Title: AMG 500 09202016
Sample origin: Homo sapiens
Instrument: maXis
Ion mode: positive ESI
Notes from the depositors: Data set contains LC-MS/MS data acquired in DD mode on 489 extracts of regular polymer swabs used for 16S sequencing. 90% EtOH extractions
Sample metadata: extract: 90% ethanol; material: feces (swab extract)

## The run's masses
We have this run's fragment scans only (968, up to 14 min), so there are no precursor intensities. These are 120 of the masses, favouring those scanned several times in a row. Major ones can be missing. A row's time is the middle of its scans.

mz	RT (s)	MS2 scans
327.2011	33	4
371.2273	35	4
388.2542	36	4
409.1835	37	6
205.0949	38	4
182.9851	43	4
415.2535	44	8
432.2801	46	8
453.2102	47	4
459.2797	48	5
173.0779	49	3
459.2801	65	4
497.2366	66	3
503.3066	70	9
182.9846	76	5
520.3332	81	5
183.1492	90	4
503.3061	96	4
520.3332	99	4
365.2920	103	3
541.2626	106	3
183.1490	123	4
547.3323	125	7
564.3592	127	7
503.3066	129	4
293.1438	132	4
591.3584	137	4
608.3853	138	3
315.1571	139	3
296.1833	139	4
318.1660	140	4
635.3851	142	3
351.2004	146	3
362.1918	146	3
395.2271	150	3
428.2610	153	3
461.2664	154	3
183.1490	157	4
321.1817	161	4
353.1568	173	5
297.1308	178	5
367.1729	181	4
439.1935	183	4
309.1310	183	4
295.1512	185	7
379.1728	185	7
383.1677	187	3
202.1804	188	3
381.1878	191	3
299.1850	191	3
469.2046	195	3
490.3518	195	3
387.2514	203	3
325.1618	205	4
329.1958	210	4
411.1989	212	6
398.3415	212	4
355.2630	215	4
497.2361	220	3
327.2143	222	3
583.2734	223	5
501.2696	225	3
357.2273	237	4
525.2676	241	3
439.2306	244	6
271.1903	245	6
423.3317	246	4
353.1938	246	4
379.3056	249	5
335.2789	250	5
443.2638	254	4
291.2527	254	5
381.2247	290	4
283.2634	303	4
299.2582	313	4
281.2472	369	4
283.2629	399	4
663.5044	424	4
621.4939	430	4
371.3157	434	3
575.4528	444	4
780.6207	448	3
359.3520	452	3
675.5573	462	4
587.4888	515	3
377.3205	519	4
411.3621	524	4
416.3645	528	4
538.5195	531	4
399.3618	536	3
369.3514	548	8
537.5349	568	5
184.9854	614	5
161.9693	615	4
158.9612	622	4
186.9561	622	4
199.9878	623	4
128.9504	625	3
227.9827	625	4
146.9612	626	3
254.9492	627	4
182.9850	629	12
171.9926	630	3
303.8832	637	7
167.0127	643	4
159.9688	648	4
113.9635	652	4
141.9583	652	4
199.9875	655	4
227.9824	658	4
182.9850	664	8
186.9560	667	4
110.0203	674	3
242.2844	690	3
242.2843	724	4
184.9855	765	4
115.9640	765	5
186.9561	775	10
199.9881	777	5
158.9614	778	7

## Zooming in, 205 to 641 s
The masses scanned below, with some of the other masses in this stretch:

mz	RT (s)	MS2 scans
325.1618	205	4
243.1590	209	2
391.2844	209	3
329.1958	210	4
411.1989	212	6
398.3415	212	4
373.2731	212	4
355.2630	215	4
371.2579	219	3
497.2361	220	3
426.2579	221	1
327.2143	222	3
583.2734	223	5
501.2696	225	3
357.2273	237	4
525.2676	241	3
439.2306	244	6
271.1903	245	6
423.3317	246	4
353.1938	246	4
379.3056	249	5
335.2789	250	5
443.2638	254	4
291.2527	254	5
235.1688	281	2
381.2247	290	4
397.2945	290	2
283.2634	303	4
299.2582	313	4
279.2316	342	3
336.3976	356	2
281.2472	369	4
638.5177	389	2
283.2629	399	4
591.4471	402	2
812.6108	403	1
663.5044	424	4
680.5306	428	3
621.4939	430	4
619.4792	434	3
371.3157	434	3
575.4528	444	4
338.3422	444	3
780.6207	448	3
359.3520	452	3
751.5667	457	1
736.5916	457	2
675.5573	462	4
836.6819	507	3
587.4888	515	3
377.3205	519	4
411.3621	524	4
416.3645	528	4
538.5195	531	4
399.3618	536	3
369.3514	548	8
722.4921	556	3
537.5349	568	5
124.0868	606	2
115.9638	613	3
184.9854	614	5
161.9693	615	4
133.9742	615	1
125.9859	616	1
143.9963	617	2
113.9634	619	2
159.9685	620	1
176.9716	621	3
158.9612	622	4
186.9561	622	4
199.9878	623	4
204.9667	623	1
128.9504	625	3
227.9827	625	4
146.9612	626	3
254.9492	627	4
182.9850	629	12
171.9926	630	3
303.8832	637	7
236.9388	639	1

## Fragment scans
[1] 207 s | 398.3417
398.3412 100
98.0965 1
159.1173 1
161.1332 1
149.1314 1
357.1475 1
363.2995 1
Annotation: Likely formula C27H43NO ([M+H]+, ion C27H44NO+). Estimated probability 0.70. Likely class: Steroids and steroid derivatives.
Structure candidates for C27H43NO [M+H]+, most likely first: Solanidine, CC1CCC2C(C)C3C(CC4C5CC=C6CC(O)CCC6(C)C5CCC43C)N2C1: 0.47; CC12CCC3C(CCC4=CC(CCCN5CCCCC5)CCC43C)C1CCC2=O: 0.05; C=C1CC2C3CCCC3(C)CCC2C2(C)CCC(C=CC3CCNCC3)CC12O: 0.05; CC1=C2CC3C(CC=C4CC(O)CCC43C)C2CCC1C(C)C1CCC(C)CN1: 0.03; not listed: 0.40
Peak formulas, by exact mass: 398.3412 C27H44NO+ precursor; 159.1173 C12H15+; 149.1314 C11H17+; 98.0965 C6H12N+

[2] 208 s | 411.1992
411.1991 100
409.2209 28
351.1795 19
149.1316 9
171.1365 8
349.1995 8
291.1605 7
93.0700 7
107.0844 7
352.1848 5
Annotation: Best ion formula, uncertain: C19H32NaO8+. Estimated probability 0.76.
Peak formulas, by exact mass: 411.1991 C19H32NaO8+ precursor; 351.1795 C19H27O6+; 349.1995 C18H30NaO5+ (loss of CH2O3); 149.1316 C11H17+; 107.0844 C8H11+; 93.0700 C7H9+

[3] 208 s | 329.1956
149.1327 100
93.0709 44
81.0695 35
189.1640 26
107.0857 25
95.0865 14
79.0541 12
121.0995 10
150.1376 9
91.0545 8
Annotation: Likely formula C17H28O6 ([M+H]+, ion C17H29O6+). Estimated probability 0.91.
Peak formulas, by exact mass: 189.1640 C14H21+; 149.1327 C11H17+; 107.0857 C8H11+; 91.0545 C7H7+; 81.0695 C6H9+; 79.0541 C6H7+

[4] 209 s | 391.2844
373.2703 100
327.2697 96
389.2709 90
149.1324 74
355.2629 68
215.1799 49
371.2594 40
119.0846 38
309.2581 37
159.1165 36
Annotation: The ion is C24H39O4+. This scan alone may not settle the call.

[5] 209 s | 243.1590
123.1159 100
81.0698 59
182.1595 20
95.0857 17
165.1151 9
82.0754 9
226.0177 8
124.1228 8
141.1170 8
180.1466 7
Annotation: Likely formula C13H22O4 ([M+H]+, ion C13H23O4+). This scan alone may not settle the call. Estimated probability 0.88.
Peak formulas, by exact mass: 123.1159 C9H15+; 95.0857 C7H11+; 81.0698 C6H9+

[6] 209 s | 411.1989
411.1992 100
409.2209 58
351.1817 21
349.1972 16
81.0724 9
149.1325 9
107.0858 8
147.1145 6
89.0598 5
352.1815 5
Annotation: The ion is C19H32NaO8+. This scan alone may not settle the call.

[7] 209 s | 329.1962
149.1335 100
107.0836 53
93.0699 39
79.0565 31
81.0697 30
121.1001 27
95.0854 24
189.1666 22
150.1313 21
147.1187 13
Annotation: The ion is C17H29O6+. This scan alone may not settle the call.

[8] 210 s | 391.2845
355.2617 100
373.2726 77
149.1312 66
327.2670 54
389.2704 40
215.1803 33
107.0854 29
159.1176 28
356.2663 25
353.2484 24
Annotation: Likely formula C24H38O4 ([M+H]+, ion C24H39O4+). Estimated probability 0.94.
Structure candidates for C24H38O4 [M+H]+, most likely first: 12-Ketolithocholic acid, CC(CCC(=O)O)C1CCC2C3CCC4CC(O)CCC4(C)C3CC(=O)C12C: 0.20; 3beta-Hydroxy-11-oxo-5beta-cholan-24-oic Acid, CC(CCC(=O)O)C1CCC2C3CCC4CC(O)CCC4(C)C3C(=O)CC12C: 0.06; 3a,7k-chenodeoxy-cholic-acid, CC(CCC(=O)O)C1CCC2C3C(=O)CC4CC(O)CCC4(C)C3CCC12C: 0.06; 7beta-Hydroxy-12-oxo-5beta-cholan-24-oic Acid, CC(CCC(=O)O)C1CCC2C3C(O)CC4CCCCC4(C)C3CC(=O)C12C: 0.03; not listed: 0.65
Peak formulas, by exact mass: 373.2726 C24H37O3+ (loss of H2O); 355.2617 C24H35O2+ (loss of 2 H2O); 327.2670 C23H35O+ (loss of CH2O2 + H2O); 149.1312 C11H17+; 107.0854 C8H11+

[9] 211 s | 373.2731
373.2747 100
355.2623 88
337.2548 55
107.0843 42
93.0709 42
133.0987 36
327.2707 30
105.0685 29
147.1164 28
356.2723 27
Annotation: Appears at about the same time as scan 8, and together they fit one molecule, C24H38O4, as [M+H]+ there and [M+H-H2O]+ here. So this ion is probably C24H37O3+.

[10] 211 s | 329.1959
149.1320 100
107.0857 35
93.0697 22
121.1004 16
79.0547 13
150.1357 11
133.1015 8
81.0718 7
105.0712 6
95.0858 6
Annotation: Likely formula C17H28O6 ([M+H]+, ion C17H29O6+). Estimated probability 0.87.
Peak formulas, by exact mass: 149.1320 C11H17+; 133.1015 C10H13+; 121.1004 C9H13+; 107.0857 C8H11+; 95.0858 C7H11+; 93.0697 C7H9+; 79.0547 C6H7+

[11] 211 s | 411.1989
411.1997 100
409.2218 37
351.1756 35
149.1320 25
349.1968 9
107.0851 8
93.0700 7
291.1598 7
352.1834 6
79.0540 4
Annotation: Likely formula C19H32O8 ([M+Na]+, ion C19H32NaO8+). Estimated probability 0.95. Likely class: Carboxylic acids and derivatives.
Peak formulas, by exact mass: 411.1997 C19H32NaO8+ precursor; 351.1756 C17H28NaO6+ (loss of C2H4O2); 349.1968 C18H30NaO5+ (loss of CH2O3); 291.1598 C17H23O4+; 149.1320 C11H17+; 107.0851 C8H11+; 93.0700 C7H9+; 79.0540 C6H7+

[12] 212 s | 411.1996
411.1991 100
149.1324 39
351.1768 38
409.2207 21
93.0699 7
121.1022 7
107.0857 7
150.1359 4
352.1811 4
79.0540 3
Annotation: Likely formula C19H32O8 ([M+Na]+, ion C19H32NaO8+). Estimated probability 0.96.
Peak formulas, by exact mass: 411.1991 C19H32NaO8+ precursor; 351.1768 C17H28NaO6+ (loss of C2H4O2); 149.1324 C11H17+; 107.0857 C8H11+; 93.0699 C7H9+; 79.0540 C6H7+

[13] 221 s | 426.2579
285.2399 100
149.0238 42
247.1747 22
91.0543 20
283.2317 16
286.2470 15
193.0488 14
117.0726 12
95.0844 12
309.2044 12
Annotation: Mass differences fit C2H8NO4P to 285.2399. Fragments with one fitting formula: 91.0543 C7H7+. Commonly read as 91.0543 (benzyl or tropylium), though other structures fit.

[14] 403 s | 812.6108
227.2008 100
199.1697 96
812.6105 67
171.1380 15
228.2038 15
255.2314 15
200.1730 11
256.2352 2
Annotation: Likely CCCCCCCCCCCC(=O)OCCOCCOCCOCCOCCOCCOCCOCCOCCOCCOC(=O)CCCCCCCCC or a close isomer (C42H82O13, [M+NH4]+). Estimated probability 0.76.
Peak formulas, by exact mass: 812.6105 C42H86NO13+ precursor; 255.2314 C16H31O2+; 227.2008 C14H27O2+; 199.1697 C12H23O2+; 171.1380 C10H19O2+

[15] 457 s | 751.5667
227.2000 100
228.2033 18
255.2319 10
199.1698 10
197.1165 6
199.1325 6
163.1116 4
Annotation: Candidate ion formulas, none certain: C51H75O4+, score 0.42.

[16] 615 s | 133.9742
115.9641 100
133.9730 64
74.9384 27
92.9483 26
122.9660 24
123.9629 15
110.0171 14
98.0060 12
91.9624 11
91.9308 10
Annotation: Likely inorganic or metal-containing ion. Estimated probability 0.80.

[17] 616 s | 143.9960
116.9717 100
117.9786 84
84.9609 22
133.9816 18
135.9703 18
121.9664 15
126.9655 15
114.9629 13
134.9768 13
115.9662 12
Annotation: Likely inorganic or metal-containing ion. Estimated probability 0.80.

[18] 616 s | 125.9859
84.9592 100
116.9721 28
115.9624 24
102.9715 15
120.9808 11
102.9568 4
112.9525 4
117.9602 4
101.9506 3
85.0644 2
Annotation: Likely inorganic or metal-containing ion. Estimated probability 0.80.

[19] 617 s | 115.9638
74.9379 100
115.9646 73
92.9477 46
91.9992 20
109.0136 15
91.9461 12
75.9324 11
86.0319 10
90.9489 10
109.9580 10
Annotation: Likely inorganic or metal-containing ion. Estimated probability 0.65.

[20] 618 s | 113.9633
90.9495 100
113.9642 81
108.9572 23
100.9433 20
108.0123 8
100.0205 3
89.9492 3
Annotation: Likely inorganic or metal-containing ion. Estimated probability 0.80.

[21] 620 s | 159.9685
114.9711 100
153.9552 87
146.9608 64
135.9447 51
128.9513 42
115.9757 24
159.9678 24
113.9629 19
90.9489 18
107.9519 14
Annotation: Likely inorganic or metal-containing ion. Estimated probability 0.80.

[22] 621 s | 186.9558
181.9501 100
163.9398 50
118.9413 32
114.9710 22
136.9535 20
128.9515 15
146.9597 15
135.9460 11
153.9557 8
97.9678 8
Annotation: Likely inorganic or metal-containing ion. Estimated probability 0.80.

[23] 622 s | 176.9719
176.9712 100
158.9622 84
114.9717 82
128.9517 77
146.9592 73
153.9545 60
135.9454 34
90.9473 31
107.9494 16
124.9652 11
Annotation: Likely inorganic or metal-containing ion. Estimated probability 0.80.

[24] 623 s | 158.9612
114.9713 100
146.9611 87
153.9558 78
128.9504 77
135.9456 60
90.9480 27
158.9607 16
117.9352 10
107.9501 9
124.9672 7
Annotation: Likely inorganic or metal-containing ion. Estimated probability 0.80.

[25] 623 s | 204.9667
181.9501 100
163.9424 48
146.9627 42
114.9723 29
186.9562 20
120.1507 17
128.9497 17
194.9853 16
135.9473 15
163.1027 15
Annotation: Likely inorganic or metal-containing ion. Estimated probability 0.80.

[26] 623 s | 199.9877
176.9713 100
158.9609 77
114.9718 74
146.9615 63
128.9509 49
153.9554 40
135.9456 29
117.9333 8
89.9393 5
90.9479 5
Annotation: Likely inorganic or metal-containing ion. Estimated probability 0.80.

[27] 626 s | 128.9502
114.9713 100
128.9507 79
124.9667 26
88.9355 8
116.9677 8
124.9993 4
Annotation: The ion is C2H3Cl2O2+. This scan alone may not settle the call. Some main peaks are unassigned, so the spectrum may be mixed.

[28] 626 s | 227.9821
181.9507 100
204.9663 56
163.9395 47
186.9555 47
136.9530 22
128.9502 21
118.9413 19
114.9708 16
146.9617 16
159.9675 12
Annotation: Likely inorganic or metal-containing ion. Estimated probability 0.80.

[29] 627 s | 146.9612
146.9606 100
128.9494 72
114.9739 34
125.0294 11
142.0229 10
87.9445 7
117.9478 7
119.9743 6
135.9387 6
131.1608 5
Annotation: Likely inorganic or metal-containing ion. Estimated probability 0.80.

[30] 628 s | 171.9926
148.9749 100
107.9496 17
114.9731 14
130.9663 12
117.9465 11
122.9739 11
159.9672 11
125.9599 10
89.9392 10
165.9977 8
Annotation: Likely inorganic or metal-containing ion. Estimated probability 0.65.

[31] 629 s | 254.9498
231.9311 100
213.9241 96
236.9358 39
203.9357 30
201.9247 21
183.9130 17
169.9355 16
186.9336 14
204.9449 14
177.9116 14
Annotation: Likely inorganic or metal-containing ion. Estimated probability 0.80.

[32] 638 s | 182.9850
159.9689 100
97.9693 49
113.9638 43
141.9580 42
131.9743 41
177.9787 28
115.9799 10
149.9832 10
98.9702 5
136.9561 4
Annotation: Likely inorganic or metal-containing ion. Estimated probability 0.80.

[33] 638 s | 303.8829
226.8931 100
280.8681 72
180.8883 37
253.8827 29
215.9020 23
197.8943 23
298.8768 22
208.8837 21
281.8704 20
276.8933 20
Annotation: Likely inorganic or metal-containing ion. Estimated probability 0.80.

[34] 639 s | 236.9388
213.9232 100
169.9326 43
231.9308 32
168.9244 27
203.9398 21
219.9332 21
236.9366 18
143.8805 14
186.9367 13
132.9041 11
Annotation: Likely inorganic or metal-containing ion. Estimated probability 0.80.

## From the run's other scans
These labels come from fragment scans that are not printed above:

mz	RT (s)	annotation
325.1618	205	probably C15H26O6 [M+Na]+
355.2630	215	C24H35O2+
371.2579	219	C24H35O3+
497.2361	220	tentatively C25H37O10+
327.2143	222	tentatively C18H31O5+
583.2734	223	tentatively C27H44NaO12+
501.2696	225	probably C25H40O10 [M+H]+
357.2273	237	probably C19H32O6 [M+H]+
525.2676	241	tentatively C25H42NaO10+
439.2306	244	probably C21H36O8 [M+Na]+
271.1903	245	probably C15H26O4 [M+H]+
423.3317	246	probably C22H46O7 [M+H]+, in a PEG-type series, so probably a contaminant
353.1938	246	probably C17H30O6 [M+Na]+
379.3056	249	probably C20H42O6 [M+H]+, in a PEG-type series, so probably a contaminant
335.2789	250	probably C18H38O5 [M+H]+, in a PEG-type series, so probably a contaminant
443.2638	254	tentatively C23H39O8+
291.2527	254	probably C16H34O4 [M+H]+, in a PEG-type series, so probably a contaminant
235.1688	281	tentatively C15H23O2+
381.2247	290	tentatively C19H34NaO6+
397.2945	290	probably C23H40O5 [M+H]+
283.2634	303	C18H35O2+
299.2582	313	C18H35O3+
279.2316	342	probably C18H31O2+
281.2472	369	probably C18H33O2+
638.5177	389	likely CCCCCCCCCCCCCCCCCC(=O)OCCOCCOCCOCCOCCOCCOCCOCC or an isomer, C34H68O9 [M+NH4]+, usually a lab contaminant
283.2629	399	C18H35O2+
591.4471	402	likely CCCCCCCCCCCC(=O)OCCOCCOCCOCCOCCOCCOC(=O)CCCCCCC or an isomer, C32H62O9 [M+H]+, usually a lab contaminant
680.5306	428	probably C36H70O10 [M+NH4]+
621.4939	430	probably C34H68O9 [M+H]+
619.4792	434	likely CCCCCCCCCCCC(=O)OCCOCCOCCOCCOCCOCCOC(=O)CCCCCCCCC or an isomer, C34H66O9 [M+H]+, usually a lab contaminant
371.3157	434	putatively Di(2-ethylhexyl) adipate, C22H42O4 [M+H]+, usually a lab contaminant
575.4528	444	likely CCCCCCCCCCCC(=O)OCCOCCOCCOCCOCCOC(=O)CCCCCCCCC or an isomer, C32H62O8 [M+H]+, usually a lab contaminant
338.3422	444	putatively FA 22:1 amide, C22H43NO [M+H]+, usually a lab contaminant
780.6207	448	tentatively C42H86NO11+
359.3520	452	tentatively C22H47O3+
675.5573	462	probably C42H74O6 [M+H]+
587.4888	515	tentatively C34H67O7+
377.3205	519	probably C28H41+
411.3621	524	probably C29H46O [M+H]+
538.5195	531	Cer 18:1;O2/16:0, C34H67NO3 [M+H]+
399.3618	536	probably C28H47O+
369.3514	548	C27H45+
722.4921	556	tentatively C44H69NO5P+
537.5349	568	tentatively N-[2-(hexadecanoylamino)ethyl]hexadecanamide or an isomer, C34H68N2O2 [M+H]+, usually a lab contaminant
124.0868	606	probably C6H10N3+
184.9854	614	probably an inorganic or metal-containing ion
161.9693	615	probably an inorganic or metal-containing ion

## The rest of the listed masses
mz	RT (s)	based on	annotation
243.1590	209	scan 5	probably C13H22O4 [M+H]+
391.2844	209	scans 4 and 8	probably C24H38O4 [M+H]+
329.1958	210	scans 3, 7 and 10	probably C17H28O6 [M+H]+
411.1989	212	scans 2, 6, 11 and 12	probably C19H32O8 [M+Na]+
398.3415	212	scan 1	probably C27H43NO [M+H]+
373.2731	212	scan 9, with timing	probably [M+H-H2O]+ of the molecule that gives 391.2844 (C24H38O4)
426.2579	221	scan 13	unknown
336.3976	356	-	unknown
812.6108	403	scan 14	likely CCCCCCCCCCCC(=O)OCCOCCOCCOCCOCCOCCOCCOCCOCCOCCOC(=O)CCCCCCCCC or an isomer, C42H82O13 [M+NH4]+, usually a lab contaminant
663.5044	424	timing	probably [M+H]+ of the molecule that gives 680.5306 (C36H70O10)
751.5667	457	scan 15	unknown
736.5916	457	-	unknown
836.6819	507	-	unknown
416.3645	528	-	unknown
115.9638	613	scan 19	probably an inorganic or metal-containing ion
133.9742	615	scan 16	probably an inorganic or metal-containing ion
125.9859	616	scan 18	probably an inorganic or metal-containing ion
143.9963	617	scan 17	probably an inorganic or metal-containing ion
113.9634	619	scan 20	probably an inorganic or metal-containing ion
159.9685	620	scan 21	probably an inorganic or metal-containing ion
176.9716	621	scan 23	probably an inorganic or metal-containing ion
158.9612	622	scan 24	probably an inorganic or metal-containing ion
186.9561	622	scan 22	probably an inorganic or metal-containing ion
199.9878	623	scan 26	probably an inorganic or metal-containing ion
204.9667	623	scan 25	probably an inorganic or metal-containing ion
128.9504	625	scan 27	probably C2H3Cl2O2+ (the spectrum may be mixed)
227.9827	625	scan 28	probably an inorganic or metal-containing ion
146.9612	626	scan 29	probably an inorganic or metal-containing ion
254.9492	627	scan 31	probably an inorganic or metal-containing ion
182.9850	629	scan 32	probably an inorganic or metal-containing ion
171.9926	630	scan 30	probably an inorganic or metal-containing ion
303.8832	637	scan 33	probably an inorganic or metal-containing ion
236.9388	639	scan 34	probably an inorganic or metal-containing ion

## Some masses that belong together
- At 209 s, 2 masses probably come from one molecule, C24H38O4: 391.2844 [M+H]+ and 373.2731 [M+H-H2O]+.
- At 428 s, 2 masses probably come from one molecule, C36H70O10: 680.5306 [M+NH4]+ and 663.5044 [M+H]+.